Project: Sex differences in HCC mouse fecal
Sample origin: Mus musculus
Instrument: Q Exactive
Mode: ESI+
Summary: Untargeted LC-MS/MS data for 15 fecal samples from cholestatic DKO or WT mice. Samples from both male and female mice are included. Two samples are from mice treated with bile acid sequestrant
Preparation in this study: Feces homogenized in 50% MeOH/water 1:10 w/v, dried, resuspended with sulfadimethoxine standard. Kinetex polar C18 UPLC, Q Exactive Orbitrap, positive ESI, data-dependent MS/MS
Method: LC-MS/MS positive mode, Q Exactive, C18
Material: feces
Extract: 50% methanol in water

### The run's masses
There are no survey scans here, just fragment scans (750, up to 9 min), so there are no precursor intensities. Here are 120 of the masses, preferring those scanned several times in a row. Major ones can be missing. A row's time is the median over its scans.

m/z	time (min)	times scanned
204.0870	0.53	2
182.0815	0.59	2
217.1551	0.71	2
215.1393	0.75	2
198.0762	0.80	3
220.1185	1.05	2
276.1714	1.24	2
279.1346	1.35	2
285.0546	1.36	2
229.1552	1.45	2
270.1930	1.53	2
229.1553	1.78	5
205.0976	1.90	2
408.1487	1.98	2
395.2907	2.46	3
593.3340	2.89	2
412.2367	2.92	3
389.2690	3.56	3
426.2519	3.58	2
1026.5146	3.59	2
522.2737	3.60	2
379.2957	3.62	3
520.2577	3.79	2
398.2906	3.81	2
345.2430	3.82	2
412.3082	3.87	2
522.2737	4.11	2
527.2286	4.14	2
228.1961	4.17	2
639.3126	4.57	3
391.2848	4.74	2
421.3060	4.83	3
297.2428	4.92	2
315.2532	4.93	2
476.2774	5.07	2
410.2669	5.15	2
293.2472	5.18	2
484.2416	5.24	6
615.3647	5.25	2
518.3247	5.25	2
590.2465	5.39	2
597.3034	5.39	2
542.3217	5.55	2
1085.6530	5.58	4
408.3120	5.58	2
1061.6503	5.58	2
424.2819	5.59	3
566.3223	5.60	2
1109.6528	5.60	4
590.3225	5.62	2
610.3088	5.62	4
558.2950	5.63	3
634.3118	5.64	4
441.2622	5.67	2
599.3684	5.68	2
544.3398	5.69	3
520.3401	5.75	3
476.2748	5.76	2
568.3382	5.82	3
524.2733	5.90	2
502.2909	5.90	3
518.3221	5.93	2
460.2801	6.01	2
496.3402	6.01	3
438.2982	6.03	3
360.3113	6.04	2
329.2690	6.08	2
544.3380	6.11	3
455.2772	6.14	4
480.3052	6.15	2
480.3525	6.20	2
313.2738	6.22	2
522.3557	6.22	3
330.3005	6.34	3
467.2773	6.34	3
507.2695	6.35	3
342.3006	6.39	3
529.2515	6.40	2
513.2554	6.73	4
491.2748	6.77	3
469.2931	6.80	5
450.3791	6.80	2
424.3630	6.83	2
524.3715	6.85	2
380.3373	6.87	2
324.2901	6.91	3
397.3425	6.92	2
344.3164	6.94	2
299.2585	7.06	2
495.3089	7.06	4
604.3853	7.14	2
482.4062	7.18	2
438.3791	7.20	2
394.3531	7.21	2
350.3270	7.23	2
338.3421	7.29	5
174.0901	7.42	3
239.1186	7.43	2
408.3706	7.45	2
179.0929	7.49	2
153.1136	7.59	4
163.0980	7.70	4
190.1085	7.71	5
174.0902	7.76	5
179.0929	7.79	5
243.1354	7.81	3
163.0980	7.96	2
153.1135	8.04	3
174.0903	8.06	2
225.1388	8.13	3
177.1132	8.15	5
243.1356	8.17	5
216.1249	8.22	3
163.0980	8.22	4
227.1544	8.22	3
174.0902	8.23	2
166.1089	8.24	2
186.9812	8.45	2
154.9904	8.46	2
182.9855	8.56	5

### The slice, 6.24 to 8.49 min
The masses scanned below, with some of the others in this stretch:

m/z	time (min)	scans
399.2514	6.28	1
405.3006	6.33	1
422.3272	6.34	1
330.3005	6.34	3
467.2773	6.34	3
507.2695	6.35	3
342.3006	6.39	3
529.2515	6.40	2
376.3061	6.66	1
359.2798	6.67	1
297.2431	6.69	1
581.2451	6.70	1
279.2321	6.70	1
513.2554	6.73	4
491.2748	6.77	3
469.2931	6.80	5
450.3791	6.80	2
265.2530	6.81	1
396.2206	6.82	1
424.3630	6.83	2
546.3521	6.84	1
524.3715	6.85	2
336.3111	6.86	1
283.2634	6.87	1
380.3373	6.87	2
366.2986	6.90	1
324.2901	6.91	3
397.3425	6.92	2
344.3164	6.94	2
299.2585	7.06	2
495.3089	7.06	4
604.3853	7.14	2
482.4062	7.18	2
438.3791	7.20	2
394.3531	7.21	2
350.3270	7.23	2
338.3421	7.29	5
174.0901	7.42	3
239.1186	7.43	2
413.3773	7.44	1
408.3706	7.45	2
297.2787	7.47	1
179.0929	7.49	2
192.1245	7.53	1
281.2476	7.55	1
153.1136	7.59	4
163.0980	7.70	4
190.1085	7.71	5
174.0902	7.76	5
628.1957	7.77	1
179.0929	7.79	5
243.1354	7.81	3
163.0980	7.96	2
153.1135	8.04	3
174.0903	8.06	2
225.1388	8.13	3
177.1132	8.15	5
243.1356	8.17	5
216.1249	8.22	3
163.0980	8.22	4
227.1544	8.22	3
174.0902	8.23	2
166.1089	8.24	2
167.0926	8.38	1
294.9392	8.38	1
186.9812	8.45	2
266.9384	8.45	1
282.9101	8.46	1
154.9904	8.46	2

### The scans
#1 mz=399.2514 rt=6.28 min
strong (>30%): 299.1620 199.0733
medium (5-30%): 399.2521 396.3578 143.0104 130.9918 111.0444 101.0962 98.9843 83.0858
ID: Putatively Tri(butoxyethyl)phosphate (C18H39O7P, [M+H]+): CCCCOCCOP(=O)(OCCOCCCC)OCCOCCCC.
Assigned peaks:
83.0858 = C6H11+
98.9843 = H4O4P+
101.0962 = C6H13O+
143.0104 = C2H8O5P+
199.0733 = C6H16O5P+
299.1620 = C12H28O6P+
399.2521 = C18H40O7P+ (precursor)

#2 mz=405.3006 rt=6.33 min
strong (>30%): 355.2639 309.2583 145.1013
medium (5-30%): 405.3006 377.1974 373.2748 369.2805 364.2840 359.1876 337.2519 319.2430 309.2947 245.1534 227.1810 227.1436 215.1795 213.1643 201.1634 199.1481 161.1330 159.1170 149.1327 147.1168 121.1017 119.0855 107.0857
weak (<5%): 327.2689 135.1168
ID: [M+H]+ of methyl (3alpha)-3-hydroxy-12-oxocholan-24-oate (C25H40O4); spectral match. COC(=O)CCC(C)C1CCC2C3CCC4CC(O)CCC4(C)C3CC(=O)C12C. Class: Lipids and lipid-like molecules / Steroids and steroid derivatives.
Assigned peaks:
107.0857 = C8H11+
119.0855 = C9H11+
121.1017 = C9H13+
135.1168 = C10H15+
145.1013 = C11H13+
147.1168 = C11H15+
149.1327 = C11H17+
159.1170 = C12H15+
161.1330 = C12H17+
199.1481 = C15H19+
201.1634 = C15H21+
213.1643 = C16H21+
215.1795 = C16H23+
245.1534 = C16H21O2+
309.2583 = C23H33+
319.2430 = C24H31+
327.2689 = C23H35O+ (C2H6O3 lost)
337.2519 = C24H33O+
355.2639 = C24H35O2+
369.2805 = C25H37O2+ (2 H2O lost)
373.2748 = C24H37O3+ (CH4O lost)
405.3006 = C25H41O4+ (precursor)

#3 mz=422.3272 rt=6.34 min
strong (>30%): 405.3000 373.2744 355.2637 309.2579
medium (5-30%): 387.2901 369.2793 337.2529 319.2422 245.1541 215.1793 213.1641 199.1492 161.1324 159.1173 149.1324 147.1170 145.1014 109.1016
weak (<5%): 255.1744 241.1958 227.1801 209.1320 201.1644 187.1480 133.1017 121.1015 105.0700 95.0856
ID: Appears at about the same time as scan 2, and together they fit one molecule, C25H40O4, as [M+H]+ there and [M+NH4]+ here. That would make the ion C25H44NO4+.
Assigned peaks:
109.1016 = C8H13+
121.1015 = C9H13+
145.1014 = C11H13+
147.1170 = C11H15+
149.1324 = C11H17+
159.1173 = C12H15+
161.1324 = C12H17+
199.1492 = C15H19+
201.1644 = C15H21+
213.1641 = C16H21+
215.1793 = C16H23+
227.1801 = C17H23+
309.2579 = C23H33+
319.2422 = C24H31+
337.2529 = C24H33O+
355.2637 = C24H35O2+
369.2793 = C25H37O2+ (2 H2O + NH3 lost)
373.2744 = C24H37O3+
387.2901 = C25H39O3+ (H2O + NH3 lost)
405.3000 = C25H41O4+ (NH3 lost)

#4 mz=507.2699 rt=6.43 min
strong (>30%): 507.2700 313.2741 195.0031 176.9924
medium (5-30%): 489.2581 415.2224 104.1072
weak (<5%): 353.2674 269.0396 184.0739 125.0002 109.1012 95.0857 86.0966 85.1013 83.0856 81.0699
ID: [M+Na]+ of LPG 16:0, C22H45O9P. (p = 0.92).
Assigned peaks:
83.0856 = C6H11+
85.1013 = C6H13+
95.0857 = C7H11+
109.1012 = C8H13+
176.9924 = C3H7NaO5P+
195.0031 = C3H9NaO6P+
313.2741 = C19H37O3+
415.2224 = C19H37NaO6P+ (C3H8O3 lost)
489.2581 = C22H43NaO8P+ (H2O lost)
507.2700 = C22H45NaO9P+ (precursor)

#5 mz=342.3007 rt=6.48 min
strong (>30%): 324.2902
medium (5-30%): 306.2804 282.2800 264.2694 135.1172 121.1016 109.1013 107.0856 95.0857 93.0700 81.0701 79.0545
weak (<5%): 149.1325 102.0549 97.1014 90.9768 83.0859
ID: Level 3: C20H39NO3 | [M+H]+ | Cer 18:1;O2/2:0 or isomer. Compound class: ceramide.
Assigned peaks:
79.0545 = C6H7+
81.0701 = C6H9+
83.0859 = C6H11+
93.0700 = C7H9+
95.0857 = C7H11+
97.1014 = C7H13+
102.0549 = C4H8NO2+
107.0856 = C8H11+
109.1013 = C8H13+
121.1016 = C9H13+
135.1172 = C10H15+
149.1325 = C11H17+
264.2694 = C18H34N+ (C2H6O3 lost)
282.2800 = C18H36NO+ (C2H4O2 lost)
306.2804 = C20H36NO+ (2 H2O lost)
324.2902 = C20H38NO2+ (H2O lost)

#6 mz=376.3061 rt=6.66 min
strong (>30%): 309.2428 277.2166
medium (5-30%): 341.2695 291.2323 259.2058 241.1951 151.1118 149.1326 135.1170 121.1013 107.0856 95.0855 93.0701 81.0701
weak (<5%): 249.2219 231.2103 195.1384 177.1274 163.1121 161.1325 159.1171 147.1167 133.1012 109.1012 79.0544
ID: Likely formula C20H38O5 ([M+NH4]+, ion C20H42NO5+). (p = 0.98). Likely class: Fatty Acyls.
Assigned peaks:
81.0701 = C6H9+
93.0701 = C7H9+
95.0855 = C7H11+
107.0856 = C8H11+
121.1013 = C9H13+
133.1012 = C10H13+
135.1170 = C10H15+
147.1167 = C11H15+
149.1326 = C11H17+
151.1118 = C10H15O+
159.1171 = C12H15+
249.2219 = C17H29O+
259.2058 = C18H27O+
277.2166 = C18H29O2+
291.2323 = C19H31O2+
309.2428 = C19H33O3+
341.2695 = C20H37O4+ (H2O + NH3 lost)

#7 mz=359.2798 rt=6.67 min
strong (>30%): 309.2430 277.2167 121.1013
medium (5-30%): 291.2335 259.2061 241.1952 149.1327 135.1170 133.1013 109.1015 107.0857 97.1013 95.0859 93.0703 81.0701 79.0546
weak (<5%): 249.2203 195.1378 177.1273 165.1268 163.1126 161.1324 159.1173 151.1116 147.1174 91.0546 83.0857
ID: Comes out with scan 6, and together they fit one molecule, C20H38O5, as [M+NH4]+ there and [M+H]+ here. The ion is then C20H39O5+.
Assigned peaks:
79.0546 = C6H7+
81.0701 = C6H9+
83.0857 = C6H11+
93.0703 = C7H9+
95.0859 = C7H11+
97.1013 = C7H13+
107.0857 = C8H11+
109.1015 = C8H13+
121.1013 = C9H13+
133.1013 = C10H13+
135.1170 = C10H15+
147.1174 = C11H15+
149.1327 = C11H17+
159.1173 = C12H15+
163.1126 = C11H15O+
165.1268 = C11H17O+
241.1952 = C18H25+
259.2061 = C18H27O+
277.2167 = C18H29O2+
291.2335 = C19H31O2+
309.2430 = C19H33O3+

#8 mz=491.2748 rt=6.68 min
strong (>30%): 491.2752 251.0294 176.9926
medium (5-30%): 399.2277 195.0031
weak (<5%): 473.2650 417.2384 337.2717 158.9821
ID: Probably LPG O-16:1, C22H45O8P, as [M+Na]+. (p = 0.70).
Assigned peaks:
158.9821 = C3H5NaO4P+
176.9926 = C3H7NaO5P+
195.0031 = C3H9NaO6P+
251.0294 = C6H13NaO7P+
399.2277 = C19H37NaO5P+ (C3H8O3 lost)
417.2384 = C19H39NaO6P+ (C3H6O2 lost)
473.2650 = C22H43NaO7P+ (H2O lost)
491.2752 = C22H45NaO8P+ (precursor)

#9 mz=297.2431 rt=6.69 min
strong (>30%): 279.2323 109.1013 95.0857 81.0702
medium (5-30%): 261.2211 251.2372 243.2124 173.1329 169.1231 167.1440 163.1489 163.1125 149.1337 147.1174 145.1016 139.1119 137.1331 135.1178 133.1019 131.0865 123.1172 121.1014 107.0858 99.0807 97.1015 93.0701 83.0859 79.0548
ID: Ion formula C18H33O3+; adduct and structure open. A better scan would help confirm this. (p = 0.95).
Assigned peaks:
79.0548 = C6H7+
81.0702 = C6H9+
83.0859 = C6H11+
93.0701 = C7H9+
95.0857 = C7H11+
97.1015 = C7H13+
99.0807 = C6H11O+
107.0858 = C8H11+
109.1013 = C8H13+
121.1014 = C9H13+
123.1172 = C9H15+
131.0865 = C10H11+
133.1019 = C10H13+
135.1178 = C10H15+
137.1331 = C10H17+
139.1119 = C9H15O+
145.1016 = C11H13+
147.1174 = C11H15+
149.1337 = C11H17+
163.1125 = C11H15O+
163.1489 = C12H19+
167.1440 = C11H19O+
169.1231 = C10H17O2+
251.2372 = C17H31O+ (CH2O2 lost)
261.2211 = C18H29O+ (2 H2O lost)
279.2323 = C18H31O2+ (H2O lost)

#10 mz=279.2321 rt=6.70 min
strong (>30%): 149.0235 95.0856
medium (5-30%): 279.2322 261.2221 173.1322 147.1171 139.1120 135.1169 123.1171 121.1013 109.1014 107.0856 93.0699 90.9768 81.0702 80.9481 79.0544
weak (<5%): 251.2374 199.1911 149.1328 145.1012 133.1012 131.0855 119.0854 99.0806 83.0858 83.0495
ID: Ion formula C18H31O2+; adduct and structure open. (p = 1.00). Likely class: Fatty Acyls.
Assigned peaks:
79.0544 = C6H7+
81.0702 = C6H9+
83.0858 = C6H11+
93.0699 = C7H9+
95.0856 = C7H11+
107.0856 = C8H11+
109.1014 = C8H13+
121.1013 = C9H13+
123.1171 = C9H15+
131.0855 = C10H11+
135.1169 = C10H15+
139.1120 = C9H15O+
147.1171 = C11H15+
149.1328 = C11H17+
261.2221 = C18H29O+ (H2O lost)
279.2322 = C18H31O2+ (precursor)

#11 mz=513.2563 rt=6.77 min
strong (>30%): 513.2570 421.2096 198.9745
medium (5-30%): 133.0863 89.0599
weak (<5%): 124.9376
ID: Elutes with scan 8, and the two masses fit one molecule, C22H45O8P, as [M+Na]+ there and [M+2Na-H]+ here. Going by this scan only: Low-mass fragments fit 133.0863 C6H13O3+, 89.0599 C4H9O2+. Formula candidates: C26H38N2NaO7+, score 0.10. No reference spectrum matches.

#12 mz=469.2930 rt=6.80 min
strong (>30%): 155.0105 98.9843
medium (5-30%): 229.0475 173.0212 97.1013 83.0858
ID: Appears at about the same time as scan 8, and together they fit one molecule, C22H45O8P, as [M+Na]+ there and [M+H]+ here. [M+H]+ of LPG O-16:1, C22H45O8P. (p = 0.92).
Assigned peaks:
83.0858 = C6H11+
97.1013 = C7H13+
98.9843 = H4O4P+
155.0105 = C3H8O5P+
173.0212 = C3H10O6P+
229.0475 = C6H14O7P+

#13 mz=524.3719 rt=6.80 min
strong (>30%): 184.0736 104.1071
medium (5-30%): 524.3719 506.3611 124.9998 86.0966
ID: Fragments are those of a lysophosphatidylcholine. Mass fits LPC 18:0, C26H54NO7P, as [M+H]+.
Assigned peaks:
86.0966 = C5H12N+
104.1071 = C5H14NO+
124.9998 = C2H6O4P+
184.0736 = C5H15NO4P+
506.3611 = C26H53NO6P+ (H2O lost)
524.3719 = C26H55NO7P+ (precursor)

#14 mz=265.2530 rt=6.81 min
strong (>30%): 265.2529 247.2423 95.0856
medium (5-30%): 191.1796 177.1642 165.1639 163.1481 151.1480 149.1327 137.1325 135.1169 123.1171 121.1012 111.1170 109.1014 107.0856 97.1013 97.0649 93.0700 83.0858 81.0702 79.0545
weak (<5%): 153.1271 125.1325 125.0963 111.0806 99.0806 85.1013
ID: Ion formula C18H33O+; adduct and structure open. (p = 1.00). Likely class: Fatty Acyls.
Assigned peaks:
79.0545 = C6H7+
81.0702 = C6H9+
83.0858 = C6H11+
85.1013 = C6H13+
93.0700 = C7H9+
95.0856 = C7H11+
97.0649 = C6H9O+
97.1013 = C7H13+
99.0806 = C6H11O+
107.0856 = C8H11+
109.1014 = C8H13+
111.0806 = C7H11O+
111.1170 = C8H15+
121.1012 = C9H13+
123.1171 = C9H15+
125.1325 = C9H17+
135.1169 = C10H15+
137.1325 = C10H17+
149.1327 = C11H17+
151.1480 = C11H19+
163.1481 = C12H19+
165.1639 = C12H21+
177.1642 = C13H21+ (C5H12O lost)
191.1796 = C14H23+ (C4H10O lost)
247.2423 = C18H31+ (H2O lost)
265.2529 = C18H33O+ (precursor)

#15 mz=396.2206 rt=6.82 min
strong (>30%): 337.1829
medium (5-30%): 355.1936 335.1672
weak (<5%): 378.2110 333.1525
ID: Formula only (level 4): C21H33NO4S, [M+H]+.
Assigned peaks:
333.1525 = C19H25O3S+
335.1672 = C19H27O3S+ (C2H7NO lost)
337.1829 = C19H29O3S+ (C2H5NO lost)
355.1936 = C19H31O4S+ (C2H3N lost)

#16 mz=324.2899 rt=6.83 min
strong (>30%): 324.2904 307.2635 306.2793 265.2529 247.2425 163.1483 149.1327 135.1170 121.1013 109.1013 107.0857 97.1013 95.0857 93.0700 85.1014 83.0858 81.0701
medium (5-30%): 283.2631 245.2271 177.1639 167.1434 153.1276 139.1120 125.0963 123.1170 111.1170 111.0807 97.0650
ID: Ion formula C20H38NO2+; adduct and structure open. (p = 0.98).
Assigned peaks:
81.0701 = C6H9+
83.0858 = C6H11+
85.1014 = C6H13+
93.0700 = C7H9+
95.0857 = C7H11+
97.0650 = C6H9O+
97.1013 = C7H13+
107.0857 = C8H11+
109.1013 = C8H13+
111.0807 = C7H11O+
111.1170 = C8H15+
121.1013 = C9H13+
123.1170 = C9H15+
125.0963 = C8H13O+
135.1170 = C10H15+
139.1120 = C9H15O+
149.1327 = C11H17+
153.1276 = C10H17O+
163.1483 = C12H19+
167.1434 = C11H19O+
177.1639 = C13H21+
245.2271 = C18H29+
247.2425 = C18H31+ (C2H7NO2 lost)
265.2529 = C18H33O+ (C2H5NO lost)
283.2631 = C18H35O2+ (C2H3N lost)
306.2793 = C20H36NO+ (H2O lost)
307.2635 = C20H35O2+ (NH3 lost)
324.2904 = C20H38NO2+ (precursor)

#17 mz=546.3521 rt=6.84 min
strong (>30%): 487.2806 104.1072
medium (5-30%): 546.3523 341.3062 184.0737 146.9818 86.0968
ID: Comes out with scan 13, and together they fit one molecule, C26H54NO7P, as [M+H]+ there and [M+Na]+ here. That would make the ion C26H54NNaO7P+.
Assigned peaks:
86.0968 = C5H12N+
104.1072 = C5H14NO+
146.9818 = C2H5NaO4P+
341.3062 = C21H41O3+
487.2806 = C23H45NaO7P+ (C3H9N lost)
546.3523 = C26H54NNaO7P+ (precursor)

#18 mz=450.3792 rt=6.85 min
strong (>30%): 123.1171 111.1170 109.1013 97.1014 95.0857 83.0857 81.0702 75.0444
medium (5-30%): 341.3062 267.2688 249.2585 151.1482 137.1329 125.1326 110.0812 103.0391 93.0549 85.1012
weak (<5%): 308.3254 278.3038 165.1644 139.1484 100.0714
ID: Likely formula C24H48O6 ([M+NH4]+, ion C24H52NO6+). (p = 0.94).
Assigned peaks:
75.0444 = C3H7O2+
81.0702 = C6H9+
83.0857 = C6H11+
85.1012 = C6H13+
93.0549 = C3H9O3+
95.0857 = C7H11+
97.1014 = C7H13+
103.0391 = C4H7O3+
109.1013 = C8H13+
111.1170 = C8H15+
123.1171 = C9H15+
125.1326 = C9H17+
137.1329 = C10H17+
139.1484 = C10H19+
151.1482 = C11H19+
165.1644 = C12H21+
341.3062 = C21H41O3+

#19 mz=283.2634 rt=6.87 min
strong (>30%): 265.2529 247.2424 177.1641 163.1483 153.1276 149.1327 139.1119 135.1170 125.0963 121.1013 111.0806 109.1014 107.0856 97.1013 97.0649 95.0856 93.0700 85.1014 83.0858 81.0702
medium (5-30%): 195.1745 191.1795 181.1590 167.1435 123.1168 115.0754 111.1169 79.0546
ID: Ion formula C18H35O2+; adduct and structure open. (p = 1.00).
Assigned peaks:
79.0546 = C6H7+
81.0702 = C6H9+
83.0858 = C6H11+
85.1014 = C6H13+
93.0700 = C7H9+
95.0856 = C7H11+
97.0649 = C6H9O+
97.1013 = C7H13+
107.0856 = C8H11+
109.1014 = C8H13+
111.0806 = C7H11O+
111.1169 = C8H15+
115.0754 = C6H11O2+
121.1013 = C9H13+
123.1168 = C9H15+
125.0963 = C8H13O+
135.1170 = C10H15+
139.1119 = C9H15O+
149.1327 = C11H17+
153.1276 = C10H17O+
167.1435 = C11H19O+
181.1590 = C12H21O+
195.1745 = C13H23O+ (C5H12O lost)
247.2424 = C18H31+ (2 H2O lost)
265.2529 = C18H33O+ (H2O lost)

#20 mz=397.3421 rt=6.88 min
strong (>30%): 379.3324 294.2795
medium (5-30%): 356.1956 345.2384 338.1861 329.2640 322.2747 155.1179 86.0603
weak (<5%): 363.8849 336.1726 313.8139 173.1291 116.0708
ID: Ion formula C23H45N2O3+; adduct and structure open. (p = 0.93).
Assigned peaks:
86.0603 = C4H8NO+
116.0708 = C5H10NO2+
155.1179 = C8H15N2O+
173.1291 = C8H17N2O2+
294.2795 = C19H36NO+
322.2747 = C20H36NO2+ (C3H9NO lost)
379.3324 = C23H43N2O2+ (H2O lost)

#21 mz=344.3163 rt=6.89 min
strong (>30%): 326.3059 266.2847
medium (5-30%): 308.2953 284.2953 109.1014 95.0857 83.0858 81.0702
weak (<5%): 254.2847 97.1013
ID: Probably Cer 20:0;O2, C20H41NO3, as [M+H]+. (p = 0.89).
Assigned peaks:
81.0702 = C6H9+
83.0858 = C6H11+
95.0857 = C7H11+
97.1013 = C7H13+
109.1014 = C8H13+
266.2847 = C18H36N+ (C2H6O3 lost)
284.2953 = C18H38NO+ (C2H4O2 lost)
308.2953 = C20H38NO+ (2 H2O lost)
326.3059 = C20H40NO2+ (H2O lost)

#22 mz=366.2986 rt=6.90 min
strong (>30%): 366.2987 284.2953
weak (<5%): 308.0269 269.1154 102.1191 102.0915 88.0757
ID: Elutes with scan 21, and together they fit one molecule, C20H41NO3, as [M+H]+ there and [M+Na]+ here. Probably Cer 20:0;O2, C20H41NO3, as [M+Na]+. This ion alone may not settle the call. (p = 0.83).
Assigned peaks:
88.0757 = C4H10NO+
102.0915 = C5H12NO+
284.2953 = C18H38NO+ (C2H3NaO2 lost)
366.2987 = C20H41NNaO3+ (precursor)

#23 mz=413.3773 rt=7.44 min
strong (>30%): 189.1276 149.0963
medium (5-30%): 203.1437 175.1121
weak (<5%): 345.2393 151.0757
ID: [M+H-H2O]+ of C29H50O2; a weak lead is alpha-Tocopherol, Cc1c(C)c2c(c(C)c1O)CCC(C)(CCCC(C)CCCC(C)CCCC(C)C)O2 or something close to it. (p = 0.62). Likely class: Prenol lipids.
Assigned peaks:
149.0963 = C10H13O+
175.1121 = C12H15O+
189.1276 = C13H17O+
203.1437 = C14H19O+

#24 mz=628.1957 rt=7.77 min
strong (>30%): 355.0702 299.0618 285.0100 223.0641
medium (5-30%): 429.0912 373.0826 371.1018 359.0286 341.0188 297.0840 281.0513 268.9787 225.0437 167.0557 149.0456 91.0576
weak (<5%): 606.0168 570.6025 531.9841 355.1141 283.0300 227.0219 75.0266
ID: Likely siloxane background ion. (p = 0.95)

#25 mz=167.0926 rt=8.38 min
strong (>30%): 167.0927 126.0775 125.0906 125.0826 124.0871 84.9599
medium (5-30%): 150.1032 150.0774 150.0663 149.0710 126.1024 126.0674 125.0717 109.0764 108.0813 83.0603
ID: Likely formula C7H10N4O ([M+H]+, ion C7H11N4O+).

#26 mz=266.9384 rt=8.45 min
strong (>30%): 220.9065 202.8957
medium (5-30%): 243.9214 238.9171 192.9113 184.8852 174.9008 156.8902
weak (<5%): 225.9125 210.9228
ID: Likely inorganic or metal-containing ion. (p = 0.80)

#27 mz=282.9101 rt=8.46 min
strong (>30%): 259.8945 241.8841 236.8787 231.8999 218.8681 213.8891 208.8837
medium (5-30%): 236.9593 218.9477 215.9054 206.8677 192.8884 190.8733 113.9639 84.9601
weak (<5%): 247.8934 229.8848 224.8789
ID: Likely inorganic or metal-containing ion. (p = 0.80)

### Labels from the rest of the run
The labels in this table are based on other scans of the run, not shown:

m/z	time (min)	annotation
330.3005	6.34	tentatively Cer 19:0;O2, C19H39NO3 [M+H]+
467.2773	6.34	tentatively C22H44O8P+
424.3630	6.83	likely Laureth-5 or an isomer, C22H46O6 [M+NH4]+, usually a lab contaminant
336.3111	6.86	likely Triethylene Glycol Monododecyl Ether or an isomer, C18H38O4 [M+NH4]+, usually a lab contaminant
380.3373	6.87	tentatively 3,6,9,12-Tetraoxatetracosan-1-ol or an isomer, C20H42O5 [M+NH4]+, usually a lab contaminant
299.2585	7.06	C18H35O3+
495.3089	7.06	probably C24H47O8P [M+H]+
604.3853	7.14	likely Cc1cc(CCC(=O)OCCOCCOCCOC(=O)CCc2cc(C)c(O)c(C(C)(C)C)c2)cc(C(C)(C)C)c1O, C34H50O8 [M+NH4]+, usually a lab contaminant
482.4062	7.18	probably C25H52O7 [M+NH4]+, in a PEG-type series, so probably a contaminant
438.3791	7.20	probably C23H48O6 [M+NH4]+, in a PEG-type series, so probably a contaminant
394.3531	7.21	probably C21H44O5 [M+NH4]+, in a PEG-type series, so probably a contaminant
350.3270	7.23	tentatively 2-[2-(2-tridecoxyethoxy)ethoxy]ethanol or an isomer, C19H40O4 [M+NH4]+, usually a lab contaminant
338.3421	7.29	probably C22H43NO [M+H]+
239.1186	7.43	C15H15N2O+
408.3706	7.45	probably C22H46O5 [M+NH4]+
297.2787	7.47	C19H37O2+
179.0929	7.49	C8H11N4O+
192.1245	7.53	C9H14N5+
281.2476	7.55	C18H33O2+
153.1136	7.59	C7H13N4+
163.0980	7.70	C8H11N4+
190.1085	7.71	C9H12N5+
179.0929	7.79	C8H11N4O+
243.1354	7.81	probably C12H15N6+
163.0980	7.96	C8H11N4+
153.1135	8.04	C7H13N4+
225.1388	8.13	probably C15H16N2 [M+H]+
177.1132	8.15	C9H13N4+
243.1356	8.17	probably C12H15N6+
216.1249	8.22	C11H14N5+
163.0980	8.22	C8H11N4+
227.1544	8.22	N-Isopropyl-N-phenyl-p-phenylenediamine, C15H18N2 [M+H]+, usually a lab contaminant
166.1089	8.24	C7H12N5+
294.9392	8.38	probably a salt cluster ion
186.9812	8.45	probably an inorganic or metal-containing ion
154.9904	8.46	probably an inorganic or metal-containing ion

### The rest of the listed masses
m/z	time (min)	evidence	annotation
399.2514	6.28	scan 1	putatively Tri(butoxyethyl)phosphate, C18H39O7P [M+H]+, usually a lab contaminant
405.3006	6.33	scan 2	putatively methyl (3alpha)-3-hydroxy-12-oxocholan-24-oate, C25H40O4 [M+H]+
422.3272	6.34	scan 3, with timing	probably [M+NH4]+ of the molecule that gives 405.3006 (C25H40O4)
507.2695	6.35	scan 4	LPG 16:0, C22H45O9P [M+Na]+
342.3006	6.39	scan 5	tentatively Cer 18:1;O2/2:0 or an isomer, C20H39NO3 [M+H]+
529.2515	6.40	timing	probably [M+2Na-H]+ of the molecule that gives 507.2695 (LPG 16:0)
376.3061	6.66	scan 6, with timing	probably [M+NH4]+ of the molecule that gives 359.2798 (C20H38O5)
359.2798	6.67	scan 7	probably C20H38O5 [M+H]+
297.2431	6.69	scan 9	probably C18H33O3+
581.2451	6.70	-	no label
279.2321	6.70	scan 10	C18H31O2+
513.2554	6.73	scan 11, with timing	probably [M+2Na-H]+ of the molecule that gives 469.2931 (LPG O-16:1)
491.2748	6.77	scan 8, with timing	probably [M+Na]+ of the molecule that gives 469.2931 (LPG O-16:1)
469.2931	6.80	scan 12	LPG O-16:1, C22H45O8P [M+H]+
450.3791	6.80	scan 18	probably C24H48O6 [M+NH4]+
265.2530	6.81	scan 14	C18H33O+
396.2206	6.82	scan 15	probably C21H33NO4S [M+H]+
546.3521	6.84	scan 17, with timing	probably [M+Na]+ of the molecule that gives 524.3715 (LPC 18:0)
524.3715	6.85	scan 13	LPC 18:0, C26H54NO7P [M+H]+
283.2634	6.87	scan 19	C18H35O2+
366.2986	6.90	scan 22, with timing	probably [M+Na]+ of the molecule that gives 344.3164 (likely Cer 20:0;O2)
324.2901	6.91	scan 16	C20H38NO2+
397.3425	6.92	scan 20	C23H45N2O3+
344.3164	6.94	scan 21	likely Cer 20:0;O2, C20H41NO3 [M+H]+
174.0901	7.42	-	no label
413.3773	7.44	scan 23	tentatively alpha-Tocopherol or an isomer, C29H50O2 [M+H-H2O]+
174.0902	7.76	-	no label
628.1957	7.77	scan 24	probably a siloxane background ion
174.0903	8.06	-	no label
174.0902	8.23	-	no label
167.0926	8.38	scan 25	probably C7H10N4O [M+H]+
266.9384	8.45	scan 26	probably an inorganic or metal-containing ion
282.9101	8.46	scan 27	probably an inorganic or metal-containing ion

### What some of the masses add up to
- At 6.33 min, 2 masses probably come from one molecule, putatively methyl (3alpha)-3-hydroxy-12-oxocholan-24-oate (C25H40O4): 405.3006 [M+H]+ and 422.3272 [M+NH4]+.
- At 6.35 min, 2 masses probably come from one molecule, LPG 16:0 (C22H45O9P): 507.2695 [M+Na]+ and 529.2515 [M+2Na-H]+.
- At 6.67 min, 2 masses probably come from one molecule, C20H38O5: 359.2798 [M+H]+ and 376.3061 [M+NH4]+.
- At 6.80 min, 3 masses probably come from one molecule, LPG O-16:1 (C22H45O8P): 469.2931 [M+H]+, 491.2748 [M+Na]+ and 513.2554 [M+2Na-H]+.
- At 6.85 min, 2 masses probably come from one molecule, LPC 18:0 (C26H54NO7P): 524.3715 [M+H]+ and 546.3521 [M+Na]+.
- At 6.94 min, 2 masses probably come from one molecule, likely Cer 20:0;O2 (C20H41NO3): 344.3164 [M+H]+ and 366.2986 [M+Na]+.